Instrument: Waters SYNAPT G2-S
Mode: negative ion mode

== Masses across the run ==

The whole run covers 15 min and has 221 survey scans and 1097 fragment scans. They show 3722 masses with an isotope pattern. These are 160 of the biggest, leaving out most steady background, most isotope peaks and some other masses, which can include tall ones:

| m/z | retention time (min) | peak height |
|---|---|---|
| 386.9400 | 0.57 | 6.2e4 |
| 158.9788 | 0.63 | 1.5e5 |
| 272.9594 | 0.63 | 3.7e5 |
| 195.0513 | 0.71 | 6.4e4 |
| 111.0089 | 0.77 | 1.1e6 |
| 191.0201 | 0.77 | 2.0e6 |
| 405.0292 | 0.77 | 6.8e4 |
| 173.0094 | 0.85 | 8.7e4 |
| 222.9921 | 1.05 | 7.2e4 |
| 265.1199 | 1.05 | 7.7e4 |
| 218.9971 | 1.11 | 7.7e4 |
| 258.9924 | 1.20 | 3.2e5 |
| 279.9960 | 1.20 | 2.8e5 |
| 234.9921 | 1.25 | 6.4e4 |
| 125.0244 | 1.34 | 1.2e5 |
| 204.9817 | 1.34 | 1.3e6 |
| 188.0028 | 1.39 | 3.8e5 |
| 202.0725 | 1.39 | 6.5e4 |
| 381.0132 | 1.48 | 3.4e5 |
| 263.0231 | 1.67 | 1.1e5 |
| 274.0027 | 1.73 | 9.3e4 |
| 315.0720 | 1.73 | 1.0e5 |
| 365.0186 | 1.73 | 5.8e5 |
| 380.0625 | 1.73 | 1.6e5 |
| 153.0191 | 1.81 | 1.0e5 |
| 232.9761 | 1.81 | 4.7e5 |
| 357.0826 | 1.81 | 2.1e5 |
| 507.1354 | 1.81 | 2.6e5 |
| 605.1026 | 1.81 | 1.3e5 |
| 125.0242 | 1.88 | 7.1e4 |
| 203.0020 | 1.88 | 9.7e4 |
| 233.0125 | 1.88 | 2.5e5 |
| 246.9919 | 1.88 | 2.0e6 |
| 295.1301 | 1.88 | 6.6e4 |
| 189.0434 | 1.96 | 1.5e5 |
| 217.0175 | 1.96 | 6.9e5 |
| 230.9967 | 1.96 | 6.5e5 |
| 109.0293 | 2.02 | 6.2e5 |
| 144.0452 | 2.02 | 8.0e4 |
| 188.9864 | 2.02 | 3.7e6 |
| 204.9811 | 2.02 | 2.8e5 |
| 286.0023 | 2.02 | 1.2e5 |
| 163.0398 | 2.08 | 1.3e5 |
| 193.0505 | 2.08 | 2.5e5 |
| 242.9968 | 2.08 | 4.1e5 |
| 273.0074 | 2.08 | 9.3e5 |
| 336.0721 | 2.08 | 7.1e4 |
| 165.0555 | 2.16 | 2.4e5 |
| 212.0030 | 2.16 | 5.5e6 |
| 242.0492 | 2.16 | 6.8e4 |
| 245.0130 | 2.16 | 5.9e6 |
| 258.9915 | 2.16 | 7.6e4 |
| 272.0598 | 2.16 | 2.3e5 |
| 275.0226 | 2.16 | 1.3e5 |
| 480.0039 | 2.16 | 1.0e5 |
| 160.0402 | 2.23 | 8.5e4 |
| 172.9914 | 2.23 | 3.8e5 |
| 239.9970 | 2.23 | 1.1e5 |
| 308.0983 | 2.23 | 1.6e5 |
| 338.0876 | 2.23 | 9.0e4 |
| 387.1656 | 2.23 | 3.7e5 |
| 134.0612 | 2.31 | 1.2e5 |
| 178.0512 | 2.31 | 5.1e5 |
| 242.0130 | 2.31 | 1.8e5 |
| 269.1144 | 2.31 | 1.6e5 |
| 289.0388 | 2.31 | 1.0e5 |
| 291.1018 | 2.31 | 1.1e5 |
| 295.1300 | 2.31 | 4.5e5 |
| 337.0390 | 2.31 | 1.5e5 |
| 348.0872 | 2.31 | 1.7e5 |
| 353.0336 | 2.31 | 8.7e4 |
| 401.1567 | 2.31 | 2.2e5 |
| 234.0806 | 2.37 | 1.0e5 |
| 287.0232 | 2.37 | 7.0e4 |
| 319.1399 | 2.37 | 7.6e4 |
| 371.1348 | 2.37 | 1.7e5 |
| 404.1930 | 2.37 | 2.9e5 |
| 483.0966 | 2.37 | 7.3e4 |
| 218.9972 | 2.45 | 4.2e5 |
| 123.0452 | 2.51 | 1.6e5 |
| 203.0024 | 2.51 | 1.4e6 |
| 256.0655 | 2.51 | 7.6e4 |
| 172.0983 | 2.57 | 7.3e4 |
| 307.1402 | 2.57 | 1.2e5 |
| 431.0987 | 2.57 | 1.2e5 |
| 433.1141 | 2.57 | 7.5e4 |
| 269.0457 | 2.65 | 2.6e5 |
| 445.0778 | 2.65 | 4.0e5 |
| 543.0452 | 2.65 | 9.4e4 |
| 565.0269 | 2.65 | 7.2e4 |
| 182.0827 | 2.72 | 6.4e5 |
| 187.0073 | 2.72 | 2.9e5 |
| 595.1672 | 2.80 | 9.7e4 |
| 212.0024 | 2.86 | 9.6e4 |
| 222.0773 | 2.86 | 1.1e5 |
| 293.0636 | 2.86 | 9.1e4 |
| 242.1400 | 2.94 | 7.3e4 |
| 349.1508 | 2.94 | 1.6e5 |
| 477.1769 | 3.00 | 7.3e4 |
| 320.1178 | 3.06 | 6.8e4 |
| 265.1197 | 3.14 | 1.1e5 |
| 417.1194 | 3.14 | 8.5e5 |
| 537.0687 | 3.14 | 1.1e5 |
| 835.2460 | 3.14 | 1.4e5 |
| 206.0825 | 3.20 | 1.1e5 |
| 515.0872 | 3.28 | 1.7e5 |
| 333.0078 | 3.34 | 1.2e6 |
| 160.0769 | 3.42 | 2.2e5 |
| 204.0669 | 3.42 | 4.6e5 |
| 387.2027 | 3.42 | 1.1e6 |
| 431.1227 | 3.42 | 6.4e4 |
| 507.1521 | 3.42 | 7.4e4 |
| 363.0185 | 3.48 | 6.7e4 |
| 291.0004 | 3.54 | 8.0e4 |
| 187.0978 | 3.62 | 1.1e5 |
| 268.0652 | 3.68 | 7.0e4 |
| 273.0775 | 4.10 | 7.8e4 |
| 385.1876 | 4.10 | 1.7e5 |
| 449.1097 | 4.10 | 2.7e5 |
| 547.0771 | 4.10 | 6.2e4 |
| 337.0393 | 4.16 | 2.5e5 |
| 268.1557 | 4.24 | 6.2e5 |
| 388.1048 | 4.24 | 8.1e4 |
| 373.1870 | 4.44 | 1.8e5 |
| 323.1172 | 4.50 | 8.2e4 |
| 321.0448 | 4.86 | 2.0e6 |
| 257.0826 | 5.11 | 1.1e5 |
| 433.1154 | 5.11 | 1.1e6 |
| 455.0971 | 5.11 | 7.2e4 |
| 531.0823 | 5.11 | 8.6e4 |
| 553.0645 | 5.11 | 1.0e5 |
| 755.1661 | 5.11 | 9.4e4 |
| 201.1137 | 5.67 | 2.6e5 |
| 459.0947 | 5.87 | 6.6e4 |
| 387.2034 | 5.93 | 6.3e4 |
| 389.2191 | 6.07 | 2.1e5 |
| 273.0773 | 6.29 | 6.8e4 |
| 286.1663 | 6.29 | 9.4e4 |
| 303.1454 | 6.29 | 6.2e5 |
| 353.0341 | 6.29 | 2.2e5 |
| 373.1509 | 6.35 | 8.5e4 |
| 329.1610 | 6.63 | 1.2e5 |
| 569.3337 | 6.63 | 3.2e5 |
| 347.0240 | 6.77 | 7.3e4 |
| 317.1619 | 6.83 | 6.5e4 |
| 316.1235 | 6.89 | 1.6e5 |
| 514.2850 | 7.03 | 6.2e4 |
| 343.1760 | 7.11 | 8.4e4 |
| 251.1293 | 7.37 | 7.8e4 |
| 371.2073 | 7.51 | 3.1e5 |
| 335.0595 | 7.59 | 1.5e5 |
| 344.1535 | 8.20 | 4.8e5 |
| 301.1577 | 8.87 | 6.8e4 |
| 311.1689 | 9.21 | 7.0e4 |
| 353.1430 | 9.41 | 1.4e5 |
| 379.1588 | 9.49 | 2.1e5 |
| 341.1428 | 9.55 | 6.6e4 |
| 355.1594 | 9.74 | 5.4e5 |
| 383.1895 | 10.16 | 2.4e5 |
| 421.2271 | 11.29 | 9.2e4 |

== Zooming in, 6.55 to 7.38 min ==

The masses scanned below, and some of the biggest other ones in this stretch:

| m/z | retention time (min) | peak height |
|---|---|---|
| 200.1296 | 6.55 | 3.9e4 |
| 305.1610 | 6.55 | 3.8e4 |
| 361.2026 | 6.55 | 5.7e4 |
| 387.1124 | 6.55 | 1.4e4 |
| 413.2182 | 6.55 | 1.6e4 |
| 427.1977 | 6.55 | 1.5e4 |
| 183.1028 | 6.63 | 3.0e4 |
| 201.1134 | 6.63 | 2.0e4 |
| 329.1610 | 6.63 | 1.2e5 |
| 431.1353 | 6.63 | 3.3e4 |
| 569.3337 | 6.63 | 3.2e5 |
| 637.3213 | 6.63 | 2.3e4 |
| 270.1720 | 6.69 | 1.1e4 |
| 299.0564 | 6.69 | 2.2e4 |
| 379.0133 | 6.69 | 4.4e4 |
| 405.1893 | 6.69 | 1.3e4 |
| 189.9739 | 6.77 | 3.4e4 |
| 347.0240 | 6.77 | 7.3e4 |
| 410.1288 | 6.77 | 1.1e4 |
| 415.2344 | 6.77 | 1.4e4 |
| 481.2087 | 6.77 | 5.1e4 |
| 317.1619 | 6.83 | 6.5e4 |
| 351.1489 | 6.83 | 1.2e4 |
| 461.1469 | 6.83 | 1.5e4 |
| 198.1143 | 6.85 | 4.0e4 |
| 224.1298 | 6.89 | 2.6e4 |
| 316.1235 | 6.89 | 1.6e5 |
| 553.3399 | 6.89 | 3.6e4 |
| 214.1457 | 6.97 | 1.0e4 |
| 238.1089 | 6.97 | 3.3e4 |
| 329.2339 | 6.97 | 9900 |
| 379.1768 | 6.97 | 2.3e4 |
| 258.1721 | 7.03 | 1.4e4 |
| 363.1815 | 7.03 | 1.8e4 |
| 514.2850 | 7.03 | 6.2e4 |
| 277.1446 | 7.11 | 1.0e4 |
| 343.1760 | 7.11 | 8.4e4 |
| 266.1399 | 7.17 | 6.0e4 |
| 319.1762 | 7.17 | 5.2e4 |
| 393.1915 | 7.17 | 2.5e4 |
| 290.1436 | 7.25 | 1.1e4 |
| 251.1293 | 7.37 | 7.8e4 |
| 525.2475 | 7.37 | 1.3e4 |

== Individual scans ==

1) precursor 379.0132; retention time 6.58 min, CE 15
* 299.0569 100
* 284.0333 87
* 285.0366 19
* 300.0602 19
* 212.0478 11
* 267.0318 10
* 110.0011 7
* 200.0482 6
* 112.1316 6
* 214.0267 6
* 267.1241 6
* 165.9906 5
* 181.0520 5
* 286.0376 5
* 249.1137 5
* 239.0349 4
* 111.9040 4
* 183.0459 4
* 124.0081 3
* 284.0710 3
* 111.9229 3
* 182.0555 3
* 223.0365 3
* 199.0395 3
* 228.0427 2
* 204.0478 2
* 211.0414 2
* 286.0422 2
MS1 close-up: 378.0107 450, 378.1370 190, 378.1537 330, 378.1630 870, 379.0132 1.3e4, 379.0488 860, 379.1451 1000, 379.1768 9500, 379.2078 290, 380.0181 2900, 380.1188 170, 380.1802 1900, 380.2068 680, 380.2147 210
Ion C16H11O9S-, likely [M-H]- of C16H12O9S; structure open. (p = 0.95).
Possible structures for C16H12O9S [M-H]- (probability):
12% COc1cc(O)c2c(=O)cc(-c3ccccc3O)oc2c1OS(=O)(=O)O (in silico)
3% COc1cc(O)c2c(=O)cc(-c3ccccc3OS(=O)(=O)O)oc2c1O (in silico)
85% not listed
Peaks:
m/z 299.0569 C16H11O6- (loss of SO3)

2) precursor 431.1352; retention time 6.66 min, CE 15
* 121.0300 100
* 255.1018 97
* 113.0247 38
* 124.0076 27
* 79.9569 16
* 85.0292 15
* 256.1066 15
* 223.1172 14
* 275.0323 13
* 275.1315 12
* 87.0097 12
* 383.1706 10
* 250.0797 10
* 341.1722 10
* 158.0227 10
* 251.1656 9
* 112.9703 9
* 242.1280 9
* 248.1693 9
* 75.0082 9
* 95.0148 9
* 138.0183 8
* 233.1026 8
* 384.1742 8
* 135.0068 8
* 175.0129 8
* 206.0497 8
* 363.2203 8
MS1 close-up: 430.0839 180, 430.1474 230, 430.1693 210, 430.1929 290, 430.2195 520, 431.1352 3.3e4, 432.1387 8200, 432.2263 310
Ion formula probably C22H23O9-. (p = 0.59).
Peaks:
m/z 275.1315 C16H19O4-
m/z 255.1018 C16H15O3-
m/z 233.1026 C10H17O6-
m/z 121.0300 C7H5O2-
m/z 113.0247 C5H5O3-
m/z 95.0148 C5H3O2-
m/z 87.0097 C3H3O3-
m/z 85.0292 C4H5O2-
m/z 75.0082 C2H3O3-

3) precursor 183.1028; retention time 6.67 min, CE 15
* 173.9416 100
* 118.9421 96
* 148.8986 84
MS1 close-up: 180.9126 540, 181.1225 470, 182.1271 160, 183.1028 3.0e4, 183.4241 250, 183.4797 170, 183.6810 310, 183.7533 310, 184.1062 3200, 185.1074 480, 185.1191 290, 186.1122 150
The ion is C10H15O3-. A better scan would help confirm this. Some main peaks are unassigned, so the spectrum may be mixed.

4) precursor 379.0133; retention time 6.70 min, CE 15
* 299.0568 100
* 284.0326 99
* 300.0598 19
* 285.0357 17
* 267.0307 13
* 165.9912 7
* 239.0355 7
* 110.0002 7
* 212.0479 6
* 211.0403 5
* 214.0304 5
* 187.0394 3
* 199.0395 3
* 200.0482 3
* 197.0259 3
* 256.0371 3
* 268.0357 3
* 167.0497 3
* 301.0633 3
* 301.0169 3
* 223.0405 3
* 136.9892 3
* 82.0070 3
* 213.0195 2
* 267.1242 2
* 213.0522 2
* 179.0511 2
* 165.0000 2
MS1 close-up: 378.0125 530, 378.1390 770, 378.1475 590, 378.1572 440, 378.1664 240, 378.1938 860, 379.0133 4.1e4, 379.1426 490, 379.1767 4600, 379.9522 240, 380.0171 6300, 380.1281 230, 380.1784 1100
Ion C16H11O9S-, likely [M-H]- of C16H12O9S; structure open. (p = 0.96).
Possible structures for C16H12O9S [M-H]- (probability):
12% COc1cc(O)c2c(=O)cc(-c3ccccc3O)oc2c1OS(=O)(=O)O (in silico)
3% COc1cc(O)c2c(=O)cc(-c3ccccc3OS(=O)(=O)O)oc2c1O (in silico)
85% not listed
Peaks:
m/z 299.0568 C16H11O6- (loss of SO3)
m/z 211.0403 C13H7O3-

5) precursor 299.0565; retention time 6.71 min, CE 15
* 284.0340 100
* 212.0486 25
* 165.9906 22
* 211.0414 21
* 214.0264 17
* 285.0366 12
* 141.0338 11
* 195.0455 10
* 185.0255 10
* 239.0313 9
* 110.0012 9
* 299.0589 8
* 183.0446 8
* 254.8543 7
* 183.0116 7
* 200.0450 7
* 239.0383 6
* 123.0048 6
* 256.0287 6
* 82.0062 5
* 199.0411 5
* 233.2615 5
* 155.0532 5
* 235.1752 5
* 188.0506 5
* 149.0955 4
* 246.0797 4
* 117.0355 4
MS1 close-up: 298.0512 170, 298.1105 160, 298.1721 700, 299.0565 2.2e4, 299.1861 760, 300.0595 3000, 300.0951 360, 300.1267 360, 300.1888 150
Comes out with scan 4, which has this ion among its fragments, so it may be a piece formed before the scan. Going by this scan only: Ion C16H11O6-, likely [M-H]- of C16H12O6; structure open. (p = 0.90).
Peaks:
m/z 299.0589 precursor
m/z 211.0414 C13H7O3- (loss of C3H4O3)
m/z 199.0411 C12H7O3-
m/z 195.0455 C13H7O2-
m/z 183.0446 C12H7O2-

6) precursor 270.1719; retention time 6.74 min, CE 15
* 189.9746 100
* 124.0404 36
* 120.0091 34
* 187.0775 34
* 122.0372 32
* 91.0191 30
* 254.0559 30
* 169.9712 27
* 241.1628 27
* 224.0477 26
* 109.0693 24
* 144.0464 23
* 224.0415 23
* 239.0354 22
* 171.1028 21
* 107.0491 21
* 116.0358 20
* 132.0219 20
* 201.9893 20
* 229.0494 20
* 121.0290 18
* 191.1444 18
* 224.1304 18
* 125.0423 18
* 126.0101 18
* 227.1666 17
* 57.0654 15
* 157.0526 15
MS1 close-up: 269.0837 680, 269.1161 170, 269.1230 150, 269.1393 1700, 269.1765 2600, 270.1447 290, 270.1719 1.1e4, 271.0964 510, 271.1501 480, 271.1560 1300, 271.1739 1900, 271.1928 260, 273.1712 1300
Losses from the precursor: HNCO to 227.1666, C2H6O to 224.1304.

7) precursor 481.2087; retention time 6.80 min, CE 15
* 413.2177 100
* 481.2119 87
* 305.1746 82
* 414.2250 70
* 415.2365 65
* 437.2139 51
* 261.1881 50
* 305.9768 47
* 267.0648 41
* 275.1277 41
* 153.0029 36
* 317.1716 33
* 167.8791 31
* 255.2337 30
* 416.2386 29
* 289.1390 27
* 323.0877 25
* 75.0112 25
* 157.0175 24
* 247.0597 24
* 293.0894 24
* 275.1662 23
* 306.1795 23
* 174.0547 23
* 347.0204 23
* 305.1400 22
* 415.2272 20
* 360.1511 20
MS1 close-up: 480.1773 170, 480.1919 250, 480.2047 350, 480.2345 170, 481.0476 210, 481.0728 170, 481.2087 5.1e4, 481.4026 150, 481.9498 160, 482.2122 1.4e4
Losses from the precursor: C6H8O6 to 305.1746.

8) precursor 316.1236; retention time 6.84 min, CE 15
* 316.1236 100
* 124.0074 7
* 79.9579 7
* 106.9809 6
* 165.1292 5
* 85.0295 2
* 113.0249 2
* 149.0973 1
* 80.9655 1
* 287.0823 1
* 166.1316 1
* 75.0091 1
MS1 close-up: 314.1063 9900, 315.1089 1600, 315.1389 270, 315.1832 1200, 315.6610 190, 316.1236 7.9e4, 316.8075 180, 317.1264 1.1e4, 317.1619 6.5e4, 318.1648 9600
Ion C14H22NO5S-, likely [M-H]- of C14H23NO5S; structure open. (p = 0.95).
Peaks:
m/z 316.1236 precursor
m/z 165.1292 C11H17O-
m/z 149.0973 C10H13O-
m/z 124.0074 C2H6NO3S-
m/z 113.0249 C5H5O3-
m/z 106.9809 C2H3O3S-
m/z 85.0295 C4H5O2-
m/z 80.9655 HO3S-
m/z 75.0091 C2H3O3-

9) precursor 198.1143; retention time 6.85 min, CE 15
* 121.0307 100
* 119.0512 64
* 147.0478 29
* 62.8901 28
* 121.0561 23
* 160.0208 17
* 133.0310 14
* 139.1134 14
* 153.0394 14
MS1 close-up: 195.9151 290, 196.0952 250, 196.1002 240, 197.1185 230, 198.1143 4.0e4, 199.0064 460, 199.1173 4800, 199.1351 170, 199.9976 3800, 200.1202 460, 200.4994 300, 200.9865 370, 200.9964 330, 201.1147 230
Ion formula probably C10H16NO3-. (p = 0.66).
Peaks:
m/z 139.1134 C9H15O- (loss of CHNO2)
m/z 121.0307 C7H5O2-
m/z 119.0512 C8H7O-

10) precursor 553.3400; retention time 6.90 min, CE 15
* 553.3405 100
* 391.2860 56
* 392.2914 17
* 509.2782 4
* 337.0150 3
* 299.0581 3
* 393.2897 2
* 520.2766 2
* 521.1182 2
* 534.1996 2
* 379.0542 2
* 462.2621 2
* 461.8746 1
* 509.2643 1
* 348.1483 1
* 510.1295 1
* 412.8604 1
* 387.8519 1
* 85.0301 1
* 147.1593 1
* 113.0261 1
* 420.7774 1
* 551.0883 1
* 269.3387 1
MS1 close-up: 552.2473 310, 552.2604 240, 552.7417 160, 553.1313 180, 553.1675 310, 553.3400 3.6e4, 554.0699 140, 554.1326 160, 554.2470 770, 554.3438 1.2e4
Ion C30H49O9-, likely [M-H]- of C30H50O9; structure open. (p = 0.78).
Peaks:
m/z 553.3405 precursor
m/z 509.2782 C27H41O9- (loss of C3H8)
m/z 391.2860 C24H39O4-

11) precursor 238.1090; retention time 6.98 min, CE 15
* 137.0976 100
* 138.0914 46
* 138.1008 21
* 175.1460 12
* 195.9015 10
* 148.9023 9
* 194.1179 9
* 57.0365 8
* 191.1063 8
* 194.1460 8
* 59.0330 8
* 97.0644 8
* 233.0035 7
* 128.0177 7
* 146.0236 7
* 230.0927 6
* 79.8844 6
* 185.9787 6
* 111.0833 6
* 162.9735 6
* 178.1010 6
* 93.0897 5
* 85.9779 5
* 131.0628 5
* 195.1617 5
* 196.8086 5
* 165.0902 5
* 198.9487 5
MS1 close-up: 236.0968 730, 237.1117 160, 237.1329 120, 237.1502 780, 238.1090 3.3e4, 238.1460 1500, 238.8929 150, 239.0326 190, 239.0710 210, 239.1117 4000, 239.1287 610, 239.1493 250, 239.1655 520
Ion formula probably C12H16NO4-. (p = 0.57).
Peaks:
m/z 194.1179 C11H16NO2- (loss of CO2)
m/z 138.0914 C8H12NO-
m/z 137.0976 C9H13O-

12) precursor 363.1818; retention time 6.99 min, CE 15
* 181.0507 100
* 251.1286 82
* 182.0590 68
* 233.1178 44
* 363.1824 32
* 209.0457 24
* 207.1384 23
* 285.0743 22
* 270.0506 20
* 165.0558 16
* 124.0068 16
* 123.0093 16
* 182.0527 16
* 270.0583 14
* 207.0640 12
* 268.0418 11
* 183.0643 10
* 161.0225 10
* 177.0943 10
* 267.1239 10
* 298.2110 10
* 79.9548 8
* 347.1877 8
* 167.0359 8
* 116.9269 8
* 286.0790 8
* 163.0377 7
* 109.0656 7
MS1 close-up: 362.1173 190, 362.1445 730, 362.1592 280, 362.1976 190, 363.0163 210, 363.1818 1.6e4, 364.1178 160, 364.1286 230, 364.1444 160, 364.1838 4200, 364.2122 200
Ion formula probably C20H27O6-. (p = 0.83).
Peaks:
m/z 363.1824 precursor
m/z 267.1239 C14H19O5- (loss of C6H8O)
m/z 251.1286 C14H19O4-
m/z 233.1178 C14H17O3-
m/z 209.0457 C10H9O5-
m/z 207.1384 C13H19O2-
m/z 181.0507 C9H9O4-
m/z 167.0359 C8H7O4-
m/z 165.0558 C9H9O3-
m/z 109.0656 C7H9O-

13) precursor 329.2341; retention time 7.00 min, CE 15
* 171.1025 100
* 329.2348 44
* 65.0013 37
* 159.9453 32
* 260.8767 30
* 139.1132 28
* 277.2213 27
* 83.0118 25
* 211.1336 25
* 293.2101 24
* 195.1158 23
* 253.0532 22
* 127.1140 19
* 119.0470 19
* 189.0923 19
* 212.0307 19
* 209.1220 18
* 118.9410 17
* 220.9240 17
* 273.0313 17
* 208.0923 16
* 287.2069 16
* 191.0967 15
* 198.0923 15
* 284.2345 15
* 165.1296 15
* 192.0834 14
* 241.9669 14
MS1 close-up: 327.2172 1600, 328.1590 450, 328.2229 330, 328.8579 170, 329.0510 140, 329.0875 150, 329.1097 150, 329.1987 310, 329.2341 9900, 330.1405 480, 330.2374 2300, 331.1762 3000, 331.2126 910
Ion formula probably C18H33O5-. Some main peaks are unassigned, so the spectrum may be mixed.

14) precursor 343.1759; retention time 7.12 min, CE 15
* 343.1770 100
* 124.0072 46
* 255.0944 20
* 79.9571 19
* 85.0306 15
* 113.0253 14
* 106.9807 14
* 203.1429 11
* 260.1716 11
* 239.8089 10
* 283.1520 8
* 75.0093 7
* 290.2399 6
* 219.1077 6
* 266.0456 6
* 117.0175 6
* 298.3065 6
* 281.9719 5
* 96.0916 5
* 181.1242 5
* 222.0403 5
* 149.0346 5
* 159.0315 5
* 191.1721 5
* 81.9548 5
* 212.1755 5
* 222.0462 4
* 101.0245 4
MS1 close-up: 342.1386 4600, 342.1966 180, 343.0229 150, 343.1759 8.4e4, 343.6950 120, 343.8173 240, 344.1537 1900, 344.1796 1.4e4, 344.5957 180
Ion formula probably C17H27O7-.

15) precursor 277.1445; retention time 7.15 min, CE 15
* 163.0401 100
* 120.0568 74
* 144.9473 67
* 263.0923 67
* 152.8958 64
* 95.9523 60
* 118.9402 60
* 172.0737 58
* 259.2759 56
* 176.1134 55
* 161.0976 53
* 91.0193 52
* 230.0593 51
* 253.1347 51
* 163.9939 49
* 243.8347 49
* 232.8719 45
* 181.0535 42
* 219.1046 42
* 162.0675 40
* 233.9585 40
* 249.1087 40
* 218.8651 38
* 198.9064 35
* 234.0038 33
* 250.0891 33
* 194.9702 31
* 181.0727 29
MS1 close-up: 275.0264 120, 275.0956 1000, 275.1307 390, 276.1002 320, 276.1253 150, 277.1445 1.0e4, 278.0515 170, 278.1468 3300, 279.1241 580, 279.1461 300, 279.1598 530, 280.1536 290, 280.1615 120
Ion formula probably C16H21O4-. Some main peaks are unassigned, so the spectrum may be mixed.

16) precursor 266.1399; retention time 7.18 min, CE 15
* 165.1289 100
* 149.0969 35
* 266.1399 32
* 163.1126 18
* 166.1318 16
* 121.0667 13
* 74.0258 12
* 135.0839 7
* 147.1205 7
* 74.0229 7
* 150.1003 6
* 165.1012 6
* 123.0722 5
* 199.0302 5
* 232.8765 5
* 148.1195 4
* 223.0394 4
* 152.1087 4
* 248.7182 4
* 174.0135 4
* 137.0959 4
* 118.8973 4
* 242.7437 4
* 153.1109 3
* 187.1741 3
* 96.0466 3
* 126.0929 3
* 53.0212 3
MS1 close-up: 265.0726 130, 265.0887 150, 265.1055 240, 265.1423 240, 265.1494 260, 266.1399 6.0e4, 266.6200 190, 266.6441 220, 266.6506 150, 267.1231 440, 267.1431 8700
Ion formula probably C14H20NO4-. (p = 0.79).
Peaks:
m/z 266.1399 precursor
m/z 165.1289 C11H17O-
m/z 163.1126 C11H15O-
m/z 152.1087 C9H14NO-
m/z 149.0969 C10H13O-
m/z 121.0667 C8H9O-
m/z 74.0258 C2H4NO2-

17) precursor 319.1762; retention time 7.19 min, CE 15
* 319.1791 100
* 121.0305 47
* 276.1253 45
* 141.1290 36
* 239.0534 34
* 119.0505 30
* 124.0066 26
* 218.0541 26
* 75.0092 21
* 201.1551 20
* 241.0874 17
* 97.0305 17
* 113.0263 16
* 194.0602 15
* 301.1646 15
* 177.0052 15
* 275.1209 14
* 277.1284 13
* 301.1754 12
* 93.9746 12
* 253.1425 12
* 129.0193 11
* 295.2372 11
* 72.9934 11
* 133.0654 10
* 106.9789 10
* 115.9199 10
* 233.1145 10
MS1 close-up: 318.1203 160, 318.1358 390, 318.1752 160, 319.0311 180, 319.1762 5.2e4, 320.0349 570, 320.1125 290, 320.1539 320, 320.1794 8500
Losses from the precursor: H2O to 301.1646. Ranked ion formulas (unconfirmed): C16H23N4O3- 0.57. Top candidate: [M-H]- of C16H24N4O3. If C16H23N4O3-: fragments: 301.1646 C16H21N4O2-, 194.0602 C13H8NO-, 141.1290 C9H17O-, 133.0654 C9H9O-, 121.0305 C7H5O2-, 119.0505 C8H7O-, 97.0305 C5H5O2-, 75.0092 C2H3O3-, 72.9934 C2HO3-.

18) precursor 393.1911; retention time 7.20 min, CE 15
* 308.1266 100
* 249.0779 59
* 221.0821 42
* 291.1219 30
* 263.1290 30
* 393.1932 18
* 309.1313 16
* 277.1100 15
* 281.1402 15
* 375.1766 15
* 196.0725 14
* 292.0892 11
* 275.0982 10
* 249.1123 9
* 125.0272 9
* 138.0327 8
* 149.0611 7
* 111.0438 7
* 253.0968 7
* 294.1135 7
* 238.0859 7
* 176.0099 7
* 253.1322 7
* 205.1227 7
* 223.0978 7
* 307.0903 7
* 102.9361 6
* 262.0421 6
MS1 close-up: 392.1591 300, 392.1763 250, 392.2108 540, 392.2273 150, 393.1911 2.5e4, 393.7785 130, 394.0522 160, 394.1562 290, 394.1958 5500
Ion formula probably C21H29O7-. (p = 0.57).
Peaks:
m/z 393.1932 precursor
m/z 291.1219 C16H19O5-
m/z 281.1402 C15H21O5-
m/z 277.1100 C15H17O5-
m/z 263.1290 C15H19O4-
m/z 249.1123 C14H17O4-
m/z 249.0779 C13H13O5-
m/z 223.0978 C12H15O4-
m/z 221.0821 C12H13O4-
m/z 205.1227 C13H17O2-
m/z 149.0611 C9H9O2-
m/z 111.0438 C6H7O2-

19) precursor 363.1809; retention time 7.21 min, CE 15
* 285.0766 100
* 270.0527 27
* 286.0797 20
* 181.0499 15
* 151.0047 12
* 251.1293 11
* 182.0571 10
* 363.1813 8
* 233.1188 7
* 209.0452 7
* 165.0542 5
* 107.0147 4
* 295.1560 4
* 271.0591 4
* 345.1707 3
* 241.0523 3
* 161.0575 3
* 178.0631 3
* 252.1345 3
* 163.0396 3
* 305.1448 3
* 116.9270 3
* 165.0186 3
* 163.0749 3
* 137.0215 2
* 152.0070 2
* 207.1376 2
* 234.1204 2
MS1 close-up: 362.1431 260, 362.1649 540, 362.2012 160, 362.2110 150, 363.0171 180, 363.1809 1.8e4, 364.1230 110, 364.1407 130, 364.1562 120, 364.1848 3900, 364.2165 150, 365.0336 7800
Ion formula probably C20H27O6-. Some main peaks are unassigned, so the spectrum may be mixed.

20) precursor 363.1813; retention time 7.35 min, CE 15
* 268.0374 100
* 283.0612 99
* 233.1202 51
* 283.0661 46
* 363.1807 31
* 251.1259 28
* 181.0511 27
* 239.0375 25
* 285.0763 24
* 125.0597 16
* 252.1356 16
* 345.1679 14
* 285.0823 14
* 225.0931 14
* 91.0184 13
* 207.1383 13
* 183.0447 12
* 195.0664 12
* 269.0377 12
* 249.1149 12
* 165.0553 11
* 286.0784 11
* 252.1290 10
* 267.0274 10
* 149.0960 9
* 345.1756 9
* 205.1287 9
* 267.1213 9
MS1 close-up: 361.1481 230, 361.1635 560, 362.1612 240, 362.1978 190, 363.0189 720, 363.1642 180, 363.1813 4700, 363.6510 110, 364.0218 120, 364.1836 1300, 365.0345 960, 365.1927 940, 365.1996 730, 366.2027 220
Ion formula probably C20H27O6-. Some main peaks are unassigned, so the spectrum may be mixed.

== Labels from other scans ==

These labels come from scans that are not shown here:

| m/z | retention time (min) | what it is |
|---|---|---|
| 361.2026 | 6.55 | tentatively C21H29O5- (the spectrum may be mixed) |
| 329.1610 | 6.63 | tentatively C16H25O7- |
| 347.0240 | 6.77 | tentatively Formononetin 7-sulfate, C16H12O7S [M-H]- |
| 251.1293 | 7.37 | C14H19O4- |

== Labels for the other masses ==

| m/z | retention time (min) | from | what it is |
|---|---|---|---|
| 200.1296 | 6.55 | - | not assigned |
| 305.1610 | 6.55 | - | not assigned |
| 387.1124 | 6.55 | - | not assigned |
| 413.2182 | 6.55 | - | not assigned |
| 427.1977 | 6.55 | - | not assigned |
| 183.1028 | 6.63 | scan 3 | probably C10H15O3- (the spectrum may be mixed) |
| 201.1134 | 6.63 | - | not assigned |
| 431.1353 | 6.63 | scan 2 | tentatively C22H23O9- |
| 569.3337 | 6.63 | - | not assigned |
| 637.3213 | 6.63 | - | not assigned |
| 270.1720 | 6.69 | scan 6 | not assigned |
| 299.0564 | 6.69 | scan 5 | probably C16H12O6 [M-H]- |
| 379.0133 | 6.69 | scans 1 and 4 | probably C16H12O9S [M-H]- |
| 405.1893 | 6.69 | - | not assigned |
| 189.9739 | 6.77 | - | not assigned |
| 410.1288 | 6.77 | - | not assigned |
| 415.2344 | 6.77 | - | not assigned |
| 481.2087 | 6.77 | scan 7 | not assigned |
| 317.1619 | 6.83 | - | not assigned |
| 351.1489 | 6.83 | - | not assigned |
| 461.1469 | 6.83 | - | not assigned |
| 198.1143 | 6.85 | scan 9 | tentatively C10H16NO3- |
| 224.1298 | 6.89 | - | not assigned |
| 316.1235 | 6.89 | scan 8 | probably C14H23NO5S [M-H]- |
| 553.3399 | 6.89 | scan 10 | probably C30H50O9 [M-H]- |
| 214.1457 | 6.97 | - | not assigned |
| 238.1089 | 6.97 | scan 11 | tentatively C12H16NO4- |
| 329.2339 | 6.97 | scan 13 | tentatively C18H33O5- (the spectrum may be mixed) |
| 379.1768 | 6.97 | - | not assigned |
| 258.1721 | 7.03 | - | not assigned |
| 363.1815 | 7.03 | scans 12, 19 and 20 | tentatively C20H27O6- |
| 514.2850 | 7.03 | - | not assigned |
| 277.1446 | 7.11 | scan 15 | tentatively C16H21O4- (the spectrum may be mixed) |
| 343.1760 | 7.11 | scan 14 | tentatively C17H27O7- |
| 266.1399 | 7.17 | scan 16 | tentatively C14H20NO4- |
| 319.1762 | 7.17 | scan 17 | not assigned |
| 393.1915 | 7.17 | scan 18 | tentatively C21H29O7- |
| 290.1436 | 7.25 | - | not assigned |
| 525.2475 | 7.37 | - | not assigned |